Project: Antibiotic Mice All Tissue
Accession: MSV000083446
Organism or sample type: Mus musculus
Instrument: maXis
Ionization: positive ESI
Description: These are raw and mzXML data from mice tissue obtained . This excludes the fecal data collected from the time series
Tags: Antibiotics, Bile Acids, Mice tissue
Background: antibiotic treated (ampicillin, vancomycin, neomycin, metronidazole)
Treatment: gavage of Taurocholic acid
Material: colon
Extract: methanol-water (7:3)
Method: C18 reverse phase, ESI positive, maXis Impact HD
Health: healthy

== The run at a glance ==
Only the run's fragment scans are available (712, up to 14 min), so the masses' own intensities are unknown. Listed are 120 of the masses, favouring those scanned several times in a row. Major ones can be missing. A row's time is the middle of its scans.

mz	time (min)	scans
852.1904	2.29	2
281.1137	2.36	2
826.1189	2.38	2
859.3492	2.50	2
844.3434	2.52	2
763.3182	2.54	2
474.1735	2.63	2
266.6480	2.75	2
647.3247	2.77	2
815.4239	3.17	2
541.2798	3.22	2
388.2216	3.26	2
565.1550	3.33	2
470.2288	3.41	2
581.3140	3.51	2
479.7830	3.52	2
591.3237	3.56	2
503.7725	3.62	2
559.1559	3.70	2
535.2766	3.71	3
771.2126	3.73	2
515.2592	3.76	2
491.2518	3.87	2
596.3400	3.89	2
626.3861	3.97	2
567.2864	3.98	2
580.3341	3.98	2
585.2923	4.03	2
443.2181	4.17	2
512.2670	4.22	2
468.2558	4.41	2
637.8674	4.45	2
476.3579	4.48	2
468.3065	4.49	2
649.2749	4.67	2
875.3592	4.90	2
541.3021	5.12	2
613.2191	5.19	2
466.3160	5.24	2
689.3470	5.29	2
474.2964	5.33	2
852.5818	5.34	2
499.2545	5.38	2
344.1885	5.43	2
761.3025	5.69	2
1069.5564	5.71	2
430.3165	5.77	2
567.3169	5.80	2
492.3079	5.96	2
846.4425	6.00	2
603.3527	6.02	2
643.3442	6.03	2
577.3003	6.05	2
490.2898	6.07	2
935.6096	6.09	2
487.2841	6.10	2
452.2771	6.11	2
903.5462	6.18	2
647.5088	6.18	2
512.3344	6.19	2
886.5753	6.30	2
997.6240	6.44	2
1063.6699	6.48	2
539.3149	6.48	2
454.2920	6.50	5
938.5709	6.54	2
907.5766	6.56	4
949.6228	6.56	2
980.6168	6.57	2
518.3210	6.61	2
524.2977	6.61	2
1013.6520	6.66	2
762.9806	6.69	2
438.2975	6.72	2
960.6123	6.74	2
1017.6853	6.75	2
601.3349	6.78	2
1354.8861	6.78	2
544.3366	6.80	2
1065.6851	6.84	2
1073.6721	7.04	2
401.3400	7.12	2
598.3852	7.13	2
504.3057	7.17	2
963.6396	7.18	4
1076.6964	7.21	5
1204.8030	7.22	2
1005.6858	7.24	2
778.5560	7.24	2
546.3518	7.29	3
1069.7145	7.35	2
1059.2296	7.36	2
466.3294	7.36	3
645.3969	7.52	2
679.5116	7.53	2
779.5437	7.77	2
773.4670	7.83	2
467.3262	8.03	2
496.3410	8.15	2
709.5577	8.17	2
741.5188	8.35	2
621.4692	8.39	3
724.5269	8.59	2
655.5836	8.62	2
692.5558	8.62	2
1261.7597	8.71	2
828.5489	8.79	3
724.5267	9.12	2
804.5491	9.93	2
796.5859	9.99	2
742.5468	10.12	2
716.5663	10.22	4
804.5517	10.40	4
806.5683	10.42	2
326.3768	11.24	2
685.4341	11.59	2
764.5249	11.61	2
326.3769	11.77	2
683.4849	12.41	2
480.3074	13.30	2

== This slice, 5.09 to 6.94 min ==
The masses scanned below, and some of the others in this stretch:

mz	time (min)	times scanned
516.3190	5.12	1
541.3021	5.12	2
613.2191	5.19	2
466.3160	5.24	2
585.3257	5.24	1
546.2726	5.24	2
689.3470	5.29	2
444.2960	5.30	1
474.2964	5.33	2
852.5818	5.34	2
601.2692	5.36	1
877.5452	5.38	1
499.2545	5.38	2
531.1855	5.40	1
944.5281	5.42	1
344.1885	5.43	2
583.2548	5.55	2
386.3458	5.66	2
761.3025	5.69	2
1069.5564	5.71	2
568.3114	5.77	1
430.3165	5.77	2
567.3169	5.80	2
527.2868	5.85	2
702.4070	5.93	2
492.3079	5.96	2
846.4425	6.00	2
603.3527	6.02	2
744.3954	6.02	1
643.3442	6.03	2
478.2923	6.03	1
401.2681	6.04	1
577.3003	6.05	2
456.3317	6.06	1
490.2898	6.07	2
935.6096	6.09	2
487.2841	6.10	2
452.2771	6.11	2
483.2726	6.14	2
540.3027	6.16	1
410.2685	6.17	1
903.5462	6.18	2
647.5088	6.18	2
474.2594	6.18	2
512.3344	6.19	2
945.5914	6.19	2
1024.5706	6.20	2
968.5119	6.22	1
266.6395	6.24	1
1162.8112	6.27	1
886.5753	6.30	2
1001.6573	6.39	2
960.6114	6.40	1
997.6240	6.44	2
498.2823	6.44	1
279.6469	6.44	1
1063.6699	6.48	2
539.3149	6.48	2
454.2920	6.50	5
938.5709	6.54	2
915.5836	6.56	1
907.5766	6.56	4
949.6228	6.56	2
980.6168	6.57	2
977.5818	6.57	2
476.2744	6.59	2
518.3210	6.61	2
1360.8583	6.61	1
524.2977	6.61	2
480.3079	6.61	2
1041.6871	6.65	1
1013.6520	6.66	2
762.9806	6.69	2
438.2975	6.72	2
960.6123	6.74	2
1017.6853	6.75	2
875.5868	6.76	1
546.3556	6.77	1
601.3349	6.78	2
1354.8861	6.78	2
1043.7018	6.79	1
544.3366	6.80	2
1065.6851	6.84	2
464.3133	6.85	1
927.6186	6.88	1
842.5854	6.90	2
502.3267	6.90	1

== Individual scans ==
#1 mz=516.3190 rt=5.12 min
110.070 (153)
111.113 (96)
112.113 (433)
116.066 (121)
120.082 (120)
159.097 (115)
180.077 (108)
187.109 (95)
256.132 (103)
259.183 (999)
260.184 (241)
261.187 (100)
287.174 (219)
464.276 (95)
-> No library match. Formula: undetermined.

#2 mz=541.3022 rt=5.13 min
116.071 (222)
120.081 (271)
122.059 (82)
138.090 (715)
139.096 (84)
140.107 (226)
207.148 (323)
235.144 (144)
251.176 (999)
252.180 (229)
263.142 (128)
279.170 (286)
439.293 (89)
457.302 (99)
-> Best ion formula, uncertain: C29H41N4O6+.
Peaks: m/z 279.170 C15H23N2O3+; m/z 251.176 C14H23N2O2+; m/z 235.144 C13H19N2O2+; m/z 140.107 C8H14NO+; m/z 138.090 C6H10N4+•; m/z 120.081 C8H10N+; m/z 116.071 C5H10NO2+

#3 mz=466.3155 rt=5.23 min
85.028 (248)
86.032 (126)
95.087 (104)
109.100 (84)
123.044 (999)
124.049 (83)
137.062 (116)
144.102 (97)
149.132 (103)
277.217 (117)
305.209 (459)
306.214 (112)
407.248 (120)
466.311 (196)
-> Best ion formula, uncertain: C26H44NO6+.
Peaks: m/z 466.311 C26H44NO6+ precursor; m/z 277.217 C18H29O2+; m/z 149.132 C11H17+; m/z 144.102 C7H14NO2+; m/z 123.044 C7H7O2+; m/z 109.100 C8H13+; m/z 85.028 C4H5O2+

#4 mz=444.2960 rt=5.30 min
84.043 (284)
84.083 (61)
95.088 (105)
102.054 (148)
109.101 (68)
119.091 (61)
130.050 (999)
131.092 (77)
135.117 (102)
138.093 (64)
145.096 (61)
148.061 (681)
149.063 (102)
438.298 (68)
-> Ion C23H42NO7+, likely [M+H]+ of C23H41NO7; structure open.
Peaks: m/z 148.061 C5H10NO4+; m/z 135.117 C10H15+; m/z 130.050 C5H8NO3+; m/z 109.101 C8H13+; m/z 102.054 C4H8NO2+
Chance of each structure for C23H41NO7 [M+H]+: 2-(17-carboxyheptadecanoylamino)pentanedioic acid, O=C(O)CCCCCCCCCCCCCCCCC(=O)NC(CCC(=O)O)C(=O)O: 0.44; CC(C)(C)OC(=O)CCCCCCCCCCCCC(=O)NC(CCC(=O)O)C(=O)O: 0.13; not listed: 0.43

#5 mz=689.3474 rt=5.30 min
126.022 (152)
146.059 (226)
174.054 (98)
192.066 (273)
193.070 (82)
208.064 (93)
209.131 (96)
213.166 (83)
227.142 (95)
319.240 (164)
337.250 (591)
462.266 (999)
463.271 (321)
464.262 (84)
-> Best ion formula, uncertain: C36H53N2O9S+.
Peaks: m/z 337.250 C16H37N2O3S+; m/z 319.240 C16H35N2O2S+; m/z 208.064 C7H14NO4S+; m/z 192.066 C10H10NO3+; m/z 174.054 C10H8NO2+; m/z 146.059 C9H8NO+; m/z 126.022 C2H8NO3S+
Chance of each structure for C36H52N2O9S [M+H]+: CC(CCC(=O)NCCS(=O)(=O)O)C1CCC2C3C(O)CC4CC(OC(=O)CC5C(=O)Nc6ccccc65)CCC4(C)C3CC(O)C12C (in silico): 0.16; not listed: 0.84

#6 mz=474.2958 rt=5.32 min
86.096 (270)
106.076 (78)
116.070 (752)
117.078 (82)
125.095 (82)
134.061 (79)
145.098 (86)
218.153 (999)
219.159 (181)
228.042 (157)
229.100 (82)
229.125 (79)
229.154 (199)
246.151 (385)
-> Best ion formula, uncertain: C26H40N3O5+. A better scan would help confirm this.
Peaks: m/z 229.154 C11H21N2O3+; m/z 228.042 C13H8O4+•; m/z 218.153 C14H20NO+; m/z 145.098 C6H13N2O2+; m/z 134.061 C8H8NO+; m/z 116.070 C5H10NO2+; m/z 86.096 C5H12N+

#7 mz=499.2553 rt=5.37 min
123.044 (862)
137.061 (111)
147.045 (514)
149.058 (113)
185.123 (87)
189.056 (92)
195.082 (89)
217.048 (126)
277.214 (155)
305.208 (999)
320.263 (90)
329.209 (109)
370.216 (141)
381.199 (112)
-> Best ion formula, uncertain: C25H39O10+. A better scan would help confirm this.

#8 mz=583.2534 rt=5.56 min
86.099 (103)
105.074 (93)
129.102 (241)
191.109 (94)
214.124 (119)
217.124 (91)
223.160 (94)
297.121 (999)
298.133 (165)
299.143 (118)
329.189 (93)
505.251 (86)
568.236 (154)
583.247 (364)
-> Best ion formula, uncertain: C33H35N4O6+.
Peaks: m/z 329.189 C24H25O+; m/z 299.143 C22H19O+; m/z 298.133 C20H16N3+; m/z 297.121 C14H19NO6+•; m/z 129.102 C6H13N2O+

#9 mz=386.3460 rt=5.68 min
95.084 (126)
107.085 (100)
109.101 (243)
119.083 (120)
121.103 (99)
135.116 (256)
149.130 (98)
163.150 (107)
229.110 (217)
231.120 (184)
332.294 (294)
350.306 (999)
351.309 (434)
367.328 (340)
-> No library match. Formula: undetermined. Small ions: 135.116 C10H15+, 109.101 C8H13+, 107.085 C8H11+.

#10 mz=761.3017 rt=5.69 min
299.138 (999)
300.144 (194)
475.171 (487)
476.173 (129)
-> [M+H]+ of C39H44N4O12; a weak lead is Bilirubin glucuronide, C=CC1=C(C)C(=Cc2[nH]c(Cc3[nH]c(C=C4NC(=O)C(C)=C4C=C)c(C)c3CCC(=O)O)c(CCC(=O)OC3OC(C(=O)O)C(O)C(O)C3O)c2C)NC1=O or something close to it.
Peaks: m/z 475.171 C23H27N2O9+; m/z 299.138 C17H19N2O3+
Chance of each structure for C39H44N4O12 [M+H]+: Bilirubin glucuronide, C=CC1=C(C)C(=Cc2[nH]c(Cc3[nH]c(C=C4NC(=O)C(C)=C4C=C)c(C)c3CCC(=O)O)c(CCC(=O)OC3OC(C(=O)O)C(O)C(O)C3O)c2C)NC1=O: 0.23; mono(glucosyluronic acid)bilirubin, C=CC1=C(C)C(=Cc2[nH]c(Cc3[nH]c(C=C4NC(=O)C(C)=C4C=C)c(C)c3CCC(=O)OC3OC(C(=O)O)C(O)C(O)C3O)c(CCC(=O)O)c2C)NC1=O: 0.21; C=CC1=C(C)C(=Cc2[nH]c(Cc3[nH]c(C=C4NC(=O)C(C)=C4C=C)c(C)c3CCC(=O)O)c(CCC(=O)OC3C(O)C(O)OC(C(=O)O)C3O)c2C)NC1=O: 0.03; C=CC1=C(C)C(=Cc2[nH]c(Cc3[nH]c(C=C4NC(=O)C(C)=C4C=C)c(C)c3CCC(=O)O)c(CCC(=O)OC3C(O)OC(C(=O)O)C(O)C3O)c2C)NC1=O: 0.03; not listed: 0.50

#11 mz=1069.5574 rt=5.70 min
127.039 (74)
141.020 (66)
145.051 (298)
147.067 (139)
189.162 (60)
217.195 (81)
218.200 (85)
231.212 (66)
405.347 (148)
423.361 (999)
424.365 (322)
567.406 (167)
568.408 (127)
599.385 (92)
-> Ion formula C54H85O21+; adduct and structure open. A better scan would help confirm this.

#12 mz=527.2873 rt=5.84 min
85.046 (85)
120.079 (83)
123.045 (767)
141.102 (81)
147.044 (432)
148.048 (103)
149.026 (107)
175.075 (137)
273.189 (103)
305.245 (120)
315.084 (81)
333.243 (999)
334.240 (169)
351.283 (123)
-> Best ion formula, uncertain: C27H43O10+. A better scan would help confirm this.
Peaks: m/z 333.243 C21H33O3+; m/z 175.075 C11H11O2+; m/z 147.044 C9H7O2+; m/z 123.045 C7H7O2+

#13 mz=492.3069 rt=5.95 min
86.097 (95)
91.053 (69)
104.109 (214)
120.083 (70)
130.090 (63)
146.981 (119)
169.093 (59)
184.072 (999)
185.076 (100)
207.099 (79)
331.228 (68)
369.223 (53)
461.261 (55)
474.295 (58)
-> Best ion formula, uncertain: C24H47NO7P+.
Peaks: m/z 86.097 C5H12N+

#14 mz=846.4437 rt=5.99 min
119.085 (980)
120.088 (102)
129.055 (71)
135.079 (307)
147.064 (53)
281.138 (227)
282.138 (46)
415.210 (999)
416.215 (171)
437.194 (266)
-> Best ion formula, uncertain: C48H64NO12+. This ion alone may not settle the call.
Peaks: m/z 437.194 C26H29O6+; m/z 415.210 C24H31O6+; m/z 281.138 C15H21O5+; m/z 129.055 C6H9O3+; m/z 119.085 C9H11+

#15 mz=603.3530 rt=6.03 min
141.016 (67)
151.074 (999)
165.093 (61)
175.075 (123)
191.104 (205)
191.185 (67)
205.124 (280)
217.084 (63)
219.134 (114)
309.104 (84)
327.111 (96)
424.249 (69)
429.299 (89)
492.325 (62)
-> Best ion formula, uncertain: C34H51O9+. A better scan would help confirm this.
Peaks: m/z 429.299 C27H41O4+; m/z 175.075 C11H11O2+; m/z 151.074 C9H11O2+

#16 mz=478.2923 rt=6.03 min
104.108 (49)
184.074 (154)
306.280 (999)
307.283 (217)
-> [M+H]+ of C23H44NO7P; a weak lead is GP-NAE 18:2, CCCCCC=CCC=CCCCCCCCC(=O)NCCOP(=O)(O)OCC(O)CO or something close to it. Class: Glycerophospholipids.
Peaks: m/z 306.280 C20H36NO+; m/z 184.074 C5H15NO4P+

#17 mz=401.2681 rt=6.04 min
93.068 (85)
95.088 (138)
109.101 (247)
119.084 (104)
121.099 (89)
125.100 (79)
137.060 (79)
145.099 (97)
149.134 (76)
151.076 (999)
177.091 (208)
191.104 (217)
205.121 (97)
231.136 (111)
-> Ion C25H37O4+, likely [M+H]+ of C25H36O4; structure open.
Peaks: m/z 177.091 C11H13O2+; m/z 151.076 C9H11O2+; m/z 137.060 C8H9O2+; m/z 109.101 C8H13+
Chance of each structure for C25H36O4 [M+H]+: 11'-carboxy-gamma-tocotrienol, CC(=CCCC1(C)CCc2cc(O)c(C)c(C)c2O1)CCC=C(C)CCC(=O)O: 0.20; CC(C)=CCCC(C)C1CCC2(C)CC3C(C)=CC(=O)C3=C(C(=O)O)C(O)CC12: 0.10; not listed: 0.70

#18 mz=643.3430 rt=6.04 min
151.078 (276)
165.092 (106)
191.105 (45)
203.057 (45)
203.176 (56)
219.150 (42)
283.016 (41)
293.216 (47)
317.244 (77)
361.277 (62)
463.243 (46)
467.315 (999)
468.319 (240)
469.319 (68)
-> Best ion formula, uncertain: C34H52NaO10+. A better scan would help confirm this.
Peaks: m/z 317.244 C19H34NaO2+; m/z 191.105 C10H16NaO2+

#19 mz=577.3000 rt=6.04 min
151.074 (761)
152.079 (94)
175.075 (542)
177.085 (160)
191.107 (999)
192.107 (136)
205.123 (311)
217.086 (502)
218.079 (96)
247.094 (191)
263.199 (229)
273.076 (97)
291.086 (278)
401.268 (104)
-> Best ion formula, uncertain: C31H45O10+.
Peaks: m/z 401.268 C25H37O4+; m/z 291.086 C15H15O6+; m/z 273.076 C15H13O5+; m/z 217.086 C13H13O3+; m/z 205.123 C13H17O2+; m/z 191.107 C12H15O2+; m/z 175.075 C11H11O2+

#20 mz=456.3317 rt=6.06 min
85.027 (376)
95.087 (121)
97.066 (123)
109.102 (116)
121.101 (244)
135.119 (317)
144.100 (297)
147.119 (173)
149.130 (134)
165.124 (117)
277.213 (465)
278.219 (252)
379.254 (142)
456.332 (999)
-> Best ion formula, uncertain: C25H46NO6+. A better scan would help confirm this.

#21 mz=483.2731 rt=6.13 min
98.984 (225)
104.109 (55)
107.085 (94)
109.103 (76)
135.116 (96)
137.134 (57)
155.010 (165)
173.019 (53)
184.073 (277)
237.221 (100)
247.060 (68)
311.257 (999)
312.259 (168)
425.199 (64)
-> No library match. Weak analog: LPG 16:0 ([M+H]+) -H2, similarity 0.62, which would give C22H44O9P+. Formula: undetermined. Small ions: 135.116 C10H15+, 107.085 C8H11+.

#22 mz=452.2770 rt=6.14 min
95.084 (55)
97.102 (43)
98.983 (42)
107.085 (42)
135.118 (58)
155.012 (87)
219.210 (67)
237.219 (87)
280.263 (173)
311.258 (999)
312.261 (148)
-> Fragments are those of a lysophosphatidylethanolamine. Mass fits LPE 16:1, C21H42NO7P, as [M+H]+.
Peaks: m/z 311.258 C19H35O3+; m/z 280.263 C18H34NO+; m/z 219.210 C16H27+; m/z 107.085 C8H11+

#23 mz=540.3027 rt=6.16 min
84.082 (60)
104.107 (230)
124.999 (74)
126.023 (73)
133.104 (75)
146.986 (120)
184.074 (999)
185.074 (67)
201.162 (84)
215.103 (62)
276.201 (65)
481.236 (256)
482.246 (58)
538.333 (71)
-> Best ion formula, uncertain: C26H48NNaO7P+. A better scan would help confirm this.

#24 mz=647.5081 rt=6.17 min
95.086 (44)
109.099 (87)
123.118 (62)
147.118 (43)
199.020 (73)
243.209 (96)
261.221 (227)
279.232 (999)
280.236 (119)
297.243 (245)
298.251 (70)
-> Best ion formula, uncertain: C36H71O9+.
Peaks: m/z 297.243 C18H33O3+; m/z 279.232 C18H31O2+; m/z 261.221 C18H29O+; m/z 123.118 C9H15+; m/z 95.086 C7H11+

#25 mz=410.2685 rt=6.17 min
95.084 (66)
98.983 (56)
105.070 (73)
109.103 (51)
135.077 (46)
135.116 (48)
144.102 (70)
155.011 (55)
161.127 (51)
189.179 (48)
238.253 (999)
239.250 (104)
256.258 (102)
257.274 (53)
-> Tentatively the lipid LPE O-14:1 (C19H40NO6P, [M+H]+). A better scan would help confirm this.
Peaks: m/z 238.253 C16H32N+; m/z 155.011 C3H8O5P+; m/z 144.102 C7H14NO2+; m/z 105.070 C8H9+

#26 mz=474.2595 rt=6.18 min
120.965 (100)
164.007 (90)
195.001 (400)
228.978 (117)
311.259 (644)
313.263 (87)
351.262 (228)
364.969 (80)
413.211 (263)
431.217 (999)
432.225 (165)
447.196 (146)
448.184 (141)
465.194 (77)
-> Comes out with scan 22, and the two masses fit one molecule, C21H42NO7P, as [M+H]+ there and [M+Na]+ here. Probably LPE 16:1, C21H42NO7P, as [M+Na]+. A better scan would help confirm this.
Peaks: m/z 431.217 C19H37NaO7P+ (C2H5N lost); m/z 311.259 C19H35O3+

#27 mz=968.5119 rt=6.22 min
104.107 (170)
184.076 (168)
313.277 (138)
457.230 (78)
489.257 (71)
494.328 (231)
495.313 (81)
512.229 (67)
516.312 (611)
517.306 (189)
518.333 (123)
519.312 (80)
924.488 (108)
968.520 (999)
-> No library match. Formula: undetermined. Small ions: 104.107 C5H14NO+.

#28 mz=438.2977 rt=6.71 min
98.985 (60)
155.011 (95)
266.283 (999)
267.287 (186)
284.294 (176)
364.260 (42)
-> LPE O-16:1, C21H44NO6P, [M+H]+ (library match).
Peaks: m/z 364.260 C18H39NO4P+ (C3H6O2 lost); m/z 284.294 C18H38NO+; m/z 266.283 C18H36N+; m/z 155.011 C3H8O5P+; m/z 98.985 H4O4P+

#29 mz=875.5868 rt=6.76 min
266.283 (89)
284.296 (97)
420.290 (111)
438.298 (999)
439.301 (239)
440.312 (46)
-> Elutes with scan 28, and together they fit one molecule, C21H44NO6P, as [M+H]+ there and [2M+H]+ here. So this ion is probably C42H89N2O12P2+.
Peaks: m/z 440.312 C21H47NO6P+; m/z 420.290 C28H38NO2+; m/z 266.283 C18H36N+

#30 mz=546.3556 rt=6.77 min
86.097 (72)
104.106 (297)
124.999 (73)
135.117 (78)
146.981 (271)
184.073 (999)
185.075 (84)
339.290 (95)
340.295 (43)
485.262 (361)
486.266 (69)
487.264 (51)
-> Ion C28H53NO7P+, likely [M+H]+ of C28H52NO7P; structure open. A better scan would help confirm this.
Peaks: m/z 339.290 C21H39O3+; m/z 184.073 C5H15NO4P+; m/z 135.117 C10H15+; m/z 124.999 C2H6O4P+; m/z 104.106 C5H14NO+; m/z 86.097 C5H12N+

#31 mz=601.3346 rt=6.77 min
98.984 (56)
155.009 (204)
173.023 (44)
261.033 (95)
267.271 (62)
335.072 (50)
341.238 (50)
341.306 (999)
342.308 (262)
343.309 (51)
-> Probably LPI 18:0, C27H53O12P, as [M+H]+.
Peaks: m/z 341.306 C21H41O3+; m/z 335.072 C9H20O11P+; m/z 98.984 H4O4P+

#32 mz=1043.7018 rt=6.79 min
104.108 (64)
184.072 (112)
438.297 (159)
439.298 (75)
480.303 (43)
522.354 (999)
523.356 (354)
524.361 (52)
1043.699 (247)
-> Ion formula C52H105N2O14P2+; adduct and structure open. Some main peaks are unassigned, so the spectrum may be mixed.

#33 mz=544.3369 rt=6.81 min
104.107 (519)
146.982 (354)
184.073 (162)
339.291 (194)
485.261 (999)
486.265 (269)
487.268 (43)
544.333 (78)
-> Ion formula C26H52NNaO7P+; adduct and structure open.

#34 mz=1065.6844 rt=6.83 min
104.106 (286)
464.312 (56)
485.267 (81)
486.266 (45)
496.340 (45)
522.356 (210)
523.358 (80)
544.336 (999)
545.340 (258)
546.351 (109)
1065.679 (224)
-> Ion formula C52H104N2NaO14P2+; adduct and structure open. Some main peaks are unassigned, so the spectrum may be mixed.

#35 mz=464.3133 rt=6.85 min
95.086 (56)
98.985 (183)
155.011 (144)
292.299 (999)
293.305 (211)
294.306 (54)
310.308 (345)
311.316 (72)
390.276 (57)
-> Tentatively the lipid LPE O-18:2 (C23H46NO6P, [M+H]+). A better scan would help confirm this.
Peaks: m/z 390.276 C20H41NO4P+ (C3H6O2 lost); m/z 292.299 C20H38N+; m/z 98.985 H4O4P+; m/z 95.086 C7H11+

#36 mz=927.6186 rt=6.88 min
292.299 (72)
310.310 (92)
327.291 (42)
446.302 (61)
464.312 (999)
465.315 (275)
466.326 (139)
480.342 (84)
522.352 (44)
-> Elutes with scan 35, and together they fit one molecule, C23H46NO6P, as [M+H]+ there and [2M+H]+ here. Tentatively the lipid LPE O-18:2 (C23H46NO6P, [2M+H]+). This ion alone may not settle the call.
Peaks: m/z 480.342 C24H51NO6P+; m/z 464.312 C23H47NO6P+; m/z 446.302 C23H45NO5P+; m/z 310.310 C20H40NO+; m/z 292.299 C20H38N+

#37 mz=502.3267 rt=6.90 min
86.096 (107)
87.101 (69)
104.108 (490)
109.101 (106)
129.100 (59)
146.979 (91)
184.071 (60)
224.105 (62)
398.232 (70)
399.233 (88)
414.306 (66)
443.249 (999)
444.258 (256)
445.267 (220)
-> Ion formula C24H50NNaO6P+; adduct and structure open.

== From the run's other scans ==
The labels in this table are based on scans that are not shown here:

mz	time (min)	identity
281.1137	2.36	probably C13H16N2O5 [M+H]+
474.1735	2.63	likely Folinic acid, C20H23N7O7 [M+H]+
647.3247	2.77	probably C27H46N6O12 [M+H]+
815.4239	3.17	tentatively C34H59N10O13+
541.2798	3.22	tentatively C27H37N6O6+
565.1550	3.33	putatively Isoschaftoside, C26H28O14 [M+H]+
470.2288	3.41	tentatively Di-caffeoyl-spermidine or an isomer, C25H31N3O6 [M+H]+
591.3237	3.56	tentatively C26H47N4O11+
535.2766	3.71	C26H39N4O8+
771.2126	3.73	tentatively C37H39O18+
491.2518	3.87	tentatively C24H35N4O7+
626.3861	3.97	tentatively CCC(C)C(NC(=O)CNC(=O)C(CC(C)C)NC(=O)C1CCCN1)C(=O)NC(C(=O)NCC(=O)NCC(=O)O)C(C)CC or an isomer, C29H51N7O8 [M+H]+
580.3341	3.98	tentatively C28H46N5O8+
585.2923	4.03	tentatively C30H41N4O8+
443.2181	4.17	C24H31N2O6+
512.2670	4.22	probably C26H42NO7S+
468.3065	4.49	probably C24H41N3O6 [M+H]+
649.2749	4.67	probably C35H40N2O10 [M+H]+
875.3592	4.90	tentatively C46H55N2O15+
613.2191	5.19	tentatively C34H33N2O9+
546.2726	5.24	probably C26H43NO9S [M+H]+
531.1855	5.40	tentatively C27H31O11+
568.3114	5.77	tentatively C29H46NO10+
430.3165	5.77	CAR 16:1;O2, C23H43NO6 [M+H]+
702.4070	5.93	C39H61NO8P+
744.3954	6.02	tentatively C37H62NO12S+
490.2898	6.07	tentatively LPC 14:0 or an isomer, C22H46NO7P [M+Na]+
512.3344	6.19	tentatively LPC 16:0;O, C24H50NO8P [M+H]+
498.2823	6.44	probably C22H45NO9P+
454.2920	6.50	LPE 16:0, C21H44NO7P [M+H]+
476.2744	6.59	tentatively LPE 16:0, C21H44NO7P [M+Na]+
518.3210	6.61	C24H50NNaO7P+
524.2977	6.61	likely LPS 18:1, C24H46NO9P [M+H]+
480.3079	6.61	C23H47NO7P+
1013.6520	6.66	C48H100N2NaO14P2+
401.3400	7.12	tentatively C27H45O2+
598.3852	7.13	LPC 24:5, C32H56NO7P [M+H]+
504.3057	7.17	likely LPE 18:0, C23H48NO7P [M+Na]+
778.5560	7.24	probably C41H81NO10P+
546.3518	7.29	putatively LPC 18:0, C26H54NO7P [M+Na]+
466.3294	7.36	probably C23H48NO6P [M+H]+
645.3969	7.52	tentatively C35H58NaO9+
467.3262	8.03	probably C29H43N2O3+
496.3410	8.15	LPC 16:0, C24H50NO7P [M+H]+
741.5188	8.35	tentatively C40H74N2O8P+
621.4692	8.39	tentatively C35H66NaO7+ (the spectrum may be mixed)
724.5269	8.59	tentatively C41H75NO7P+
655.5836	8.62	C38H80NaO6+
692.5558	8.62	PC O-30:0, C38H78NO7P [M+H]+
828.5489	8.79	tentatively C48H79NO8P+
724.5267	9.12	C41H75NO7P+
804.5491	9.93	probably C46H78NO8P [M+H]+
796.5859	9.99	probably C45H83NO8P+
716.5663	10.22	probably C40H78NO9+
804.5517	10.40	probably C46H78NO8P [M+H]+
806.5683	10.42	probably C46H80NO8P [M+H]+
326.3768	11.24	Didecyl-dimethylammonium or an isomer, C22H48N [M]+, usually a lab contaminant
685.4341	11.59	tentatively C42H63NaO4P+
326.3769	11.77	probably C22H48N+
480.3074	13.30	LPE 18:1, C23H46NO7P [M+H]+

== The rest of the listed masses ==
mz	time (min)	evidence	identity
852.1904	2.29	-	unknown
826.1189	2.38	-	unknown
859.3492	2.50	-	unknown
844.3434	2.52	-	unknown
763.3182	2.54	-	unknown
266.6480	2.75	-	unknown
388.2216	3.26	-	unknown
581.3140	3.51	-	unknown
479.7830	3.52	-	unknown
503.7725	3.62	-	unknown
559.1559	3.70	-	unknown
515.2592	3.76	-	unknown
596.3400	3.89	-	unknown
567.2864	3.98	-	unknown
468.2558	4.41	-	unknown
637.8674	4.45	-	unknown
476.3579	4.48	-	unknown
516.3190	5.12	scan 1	unknown
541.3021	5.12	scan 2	tentatively C29H41N4O6+
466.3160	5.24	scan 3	tentatively C26H44NO6+
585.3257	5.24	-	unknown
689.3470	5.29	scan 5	tentatively C36H53N2O9S+
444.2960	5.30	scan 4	probably C23H41NO7 [M+H]+
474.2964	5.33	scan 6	tentatively C26H40N3O5+
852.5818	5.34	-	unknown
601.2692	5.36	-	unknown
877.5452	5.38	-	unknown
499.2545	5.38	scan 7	tentatively C25H39O10+
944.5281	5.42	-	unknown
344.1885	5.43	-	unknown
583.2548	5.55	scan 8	tentatively C33H35N4O6+
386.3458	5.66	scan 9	unknown
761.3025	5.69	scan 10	tentatively Bilirubin glucuronide or an isomer, C39H44N4O12 [M+H]+
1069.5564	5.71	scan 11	probably C54H85O21+
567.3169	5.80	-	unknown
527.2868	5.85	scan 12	tentatively C27H43O10+
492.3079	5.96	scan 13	tentatively C24H47NO7P+
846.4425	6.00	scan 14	tentatively C48H64NO12+
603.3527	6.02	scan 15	tentatively C34H51O9+
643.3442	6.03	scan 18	tentatively C34H52NaO10+
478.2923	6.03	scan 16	tentatively GP-NAE 18:2 or an isomer, C23H44NO7P [M+H]+
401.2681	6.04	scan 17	probably C25H36O4 [M+H]+
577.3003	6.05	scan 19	tentatively C31H45O10+
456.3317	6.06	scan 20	tentatively C25H46NO6+
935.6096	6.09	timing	probably [2M+H]+ of the molecule that gives 490.2898 (tentatively LPC 14:0 or an isomer)
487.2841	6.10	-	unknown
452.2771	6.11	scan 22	LPE 16:1, C21H42NO7P [M+H]+
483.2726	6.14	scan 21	unknown
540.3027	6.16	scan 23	tentatively C26H48NNaO7P+
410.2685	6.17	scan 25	tentatively LPE O-14:1, C19H40NO6P [M+H]+
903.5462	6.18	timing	probably [2M+H]+ of the molecule that gives 452.2771 (LPE 16:1)
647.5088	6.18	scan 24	tentatively C36H71O9+
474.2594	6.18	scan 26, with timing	probably [M+Na]+ of the molecule that gives 452.2771 (LPE 16:1)
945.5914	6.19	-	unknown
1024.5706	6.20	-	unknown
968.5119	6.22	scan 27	unknown
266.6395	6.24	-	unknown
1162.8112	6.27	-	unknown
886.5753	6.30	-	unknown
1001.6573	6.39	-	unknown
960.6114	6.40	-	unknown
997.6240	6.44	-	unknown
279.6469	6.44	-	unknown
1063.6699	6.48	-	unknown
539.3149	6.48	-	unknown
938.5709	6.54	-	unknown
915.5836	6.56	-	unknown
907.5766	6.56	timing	probably [2M+H]+ of the molecule that gives 454.2920 (LPE 16:0)
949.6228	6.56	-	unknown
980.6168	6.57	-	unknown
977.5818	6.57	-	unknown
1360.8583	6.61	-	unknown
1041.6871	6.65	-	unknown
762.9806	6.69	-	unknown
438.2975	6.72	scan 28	putatively LPE O-16:1, C21H44NO6P [M+H]+
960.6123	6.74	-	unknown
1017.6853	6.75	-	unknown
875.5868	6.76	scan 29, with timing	probably [2M+H]+ of the molecule that gives 438.2975 (putatively LPE O-16:1)
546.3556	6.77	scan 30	probably C28H52NO7P [M+H]+
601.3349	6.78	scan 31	likely LPI 18:0, C27H53O12P [M+H]+
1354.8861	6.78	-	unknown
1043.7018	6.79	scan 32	probably C52H105N2O14P2+ (the spectrum may be mixed)
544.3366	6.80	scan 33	probably C26H52NNaO7P+
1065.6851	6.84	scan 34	probably C52H104N2NaO14P2+ (the spectrum may be mixed)
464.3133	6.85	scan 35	tentatively LPE O-18:2, C23H46NO6P [M+H]+
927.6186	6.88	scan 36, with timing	probably [2M+H]+ of the molecule that gives 464.3133 (tentatively LPE O-18:2)
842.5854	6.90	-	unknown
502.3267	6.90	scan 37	probably C24H50NNaO6P+
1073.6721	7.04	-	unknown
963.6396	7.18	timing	probably [2M+H]+ of the molecule that gives 504.3057 (likely LPE 18:0)
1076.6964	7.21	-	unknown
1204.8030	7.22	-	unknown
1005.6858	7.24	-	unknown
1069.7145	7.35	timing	probably [2M+Na]+ of the molecule that gives 546.3518 (putatively LPC 18:0)
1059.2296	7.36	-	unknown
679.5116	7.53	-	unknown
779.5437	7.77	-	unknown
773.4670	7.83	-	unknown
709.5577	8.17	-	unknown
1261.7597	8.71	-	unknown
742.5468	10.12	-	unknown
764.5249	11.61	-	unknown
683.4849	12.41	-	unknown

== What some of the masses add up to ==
- At 6.07 min, 2 masses probably come from one molecule, tentatively LPC 14:0 or an isomer (C22H46NO7P): 490.2898 [M+Na]+ and 935.6096 [2M+H]+.
- At 6.11 min, 3 masses probably come from one molecule, LPE 16:1 (C21H42NO7P): 452.2771 [M+H]+, 474.2594 [M+Na]+ and 903.5462 [2M+H]+.
- At 6.50 min, 2 masses probably come from one molecule, LPE 16:0 (C21H44NO7P): 454.2920 [M+H]+ and 907.5766 [2M+H]+.
- At 6.72 min, 2 masses probably come from one molecule, putatively LPE O-16:1 (C21H44NO6P): 438.2975 [M+H]+ and 875.5868 [2M+H]+.
- At 6.85 min, 2 masses probably come from one molecule, tentatively LPE O-18:2 (C23H46NO6P): 464.3133 [M+H]+ and 927.6186 [2M+H]+.
- At 7.17 min, 2 masses probably come from one molecule, likely LPE 18:0 (C23H48NO7P): 504.3057 [M+Na]+ and 963.6396 [2M+H]+.
- At 7.29 min, 2 masses probably come from one molecule, putatively LPC 18:0 (C26H54NO7P): 546.3518 [M+Na]+ and 1069.7145 [2M+Na]+.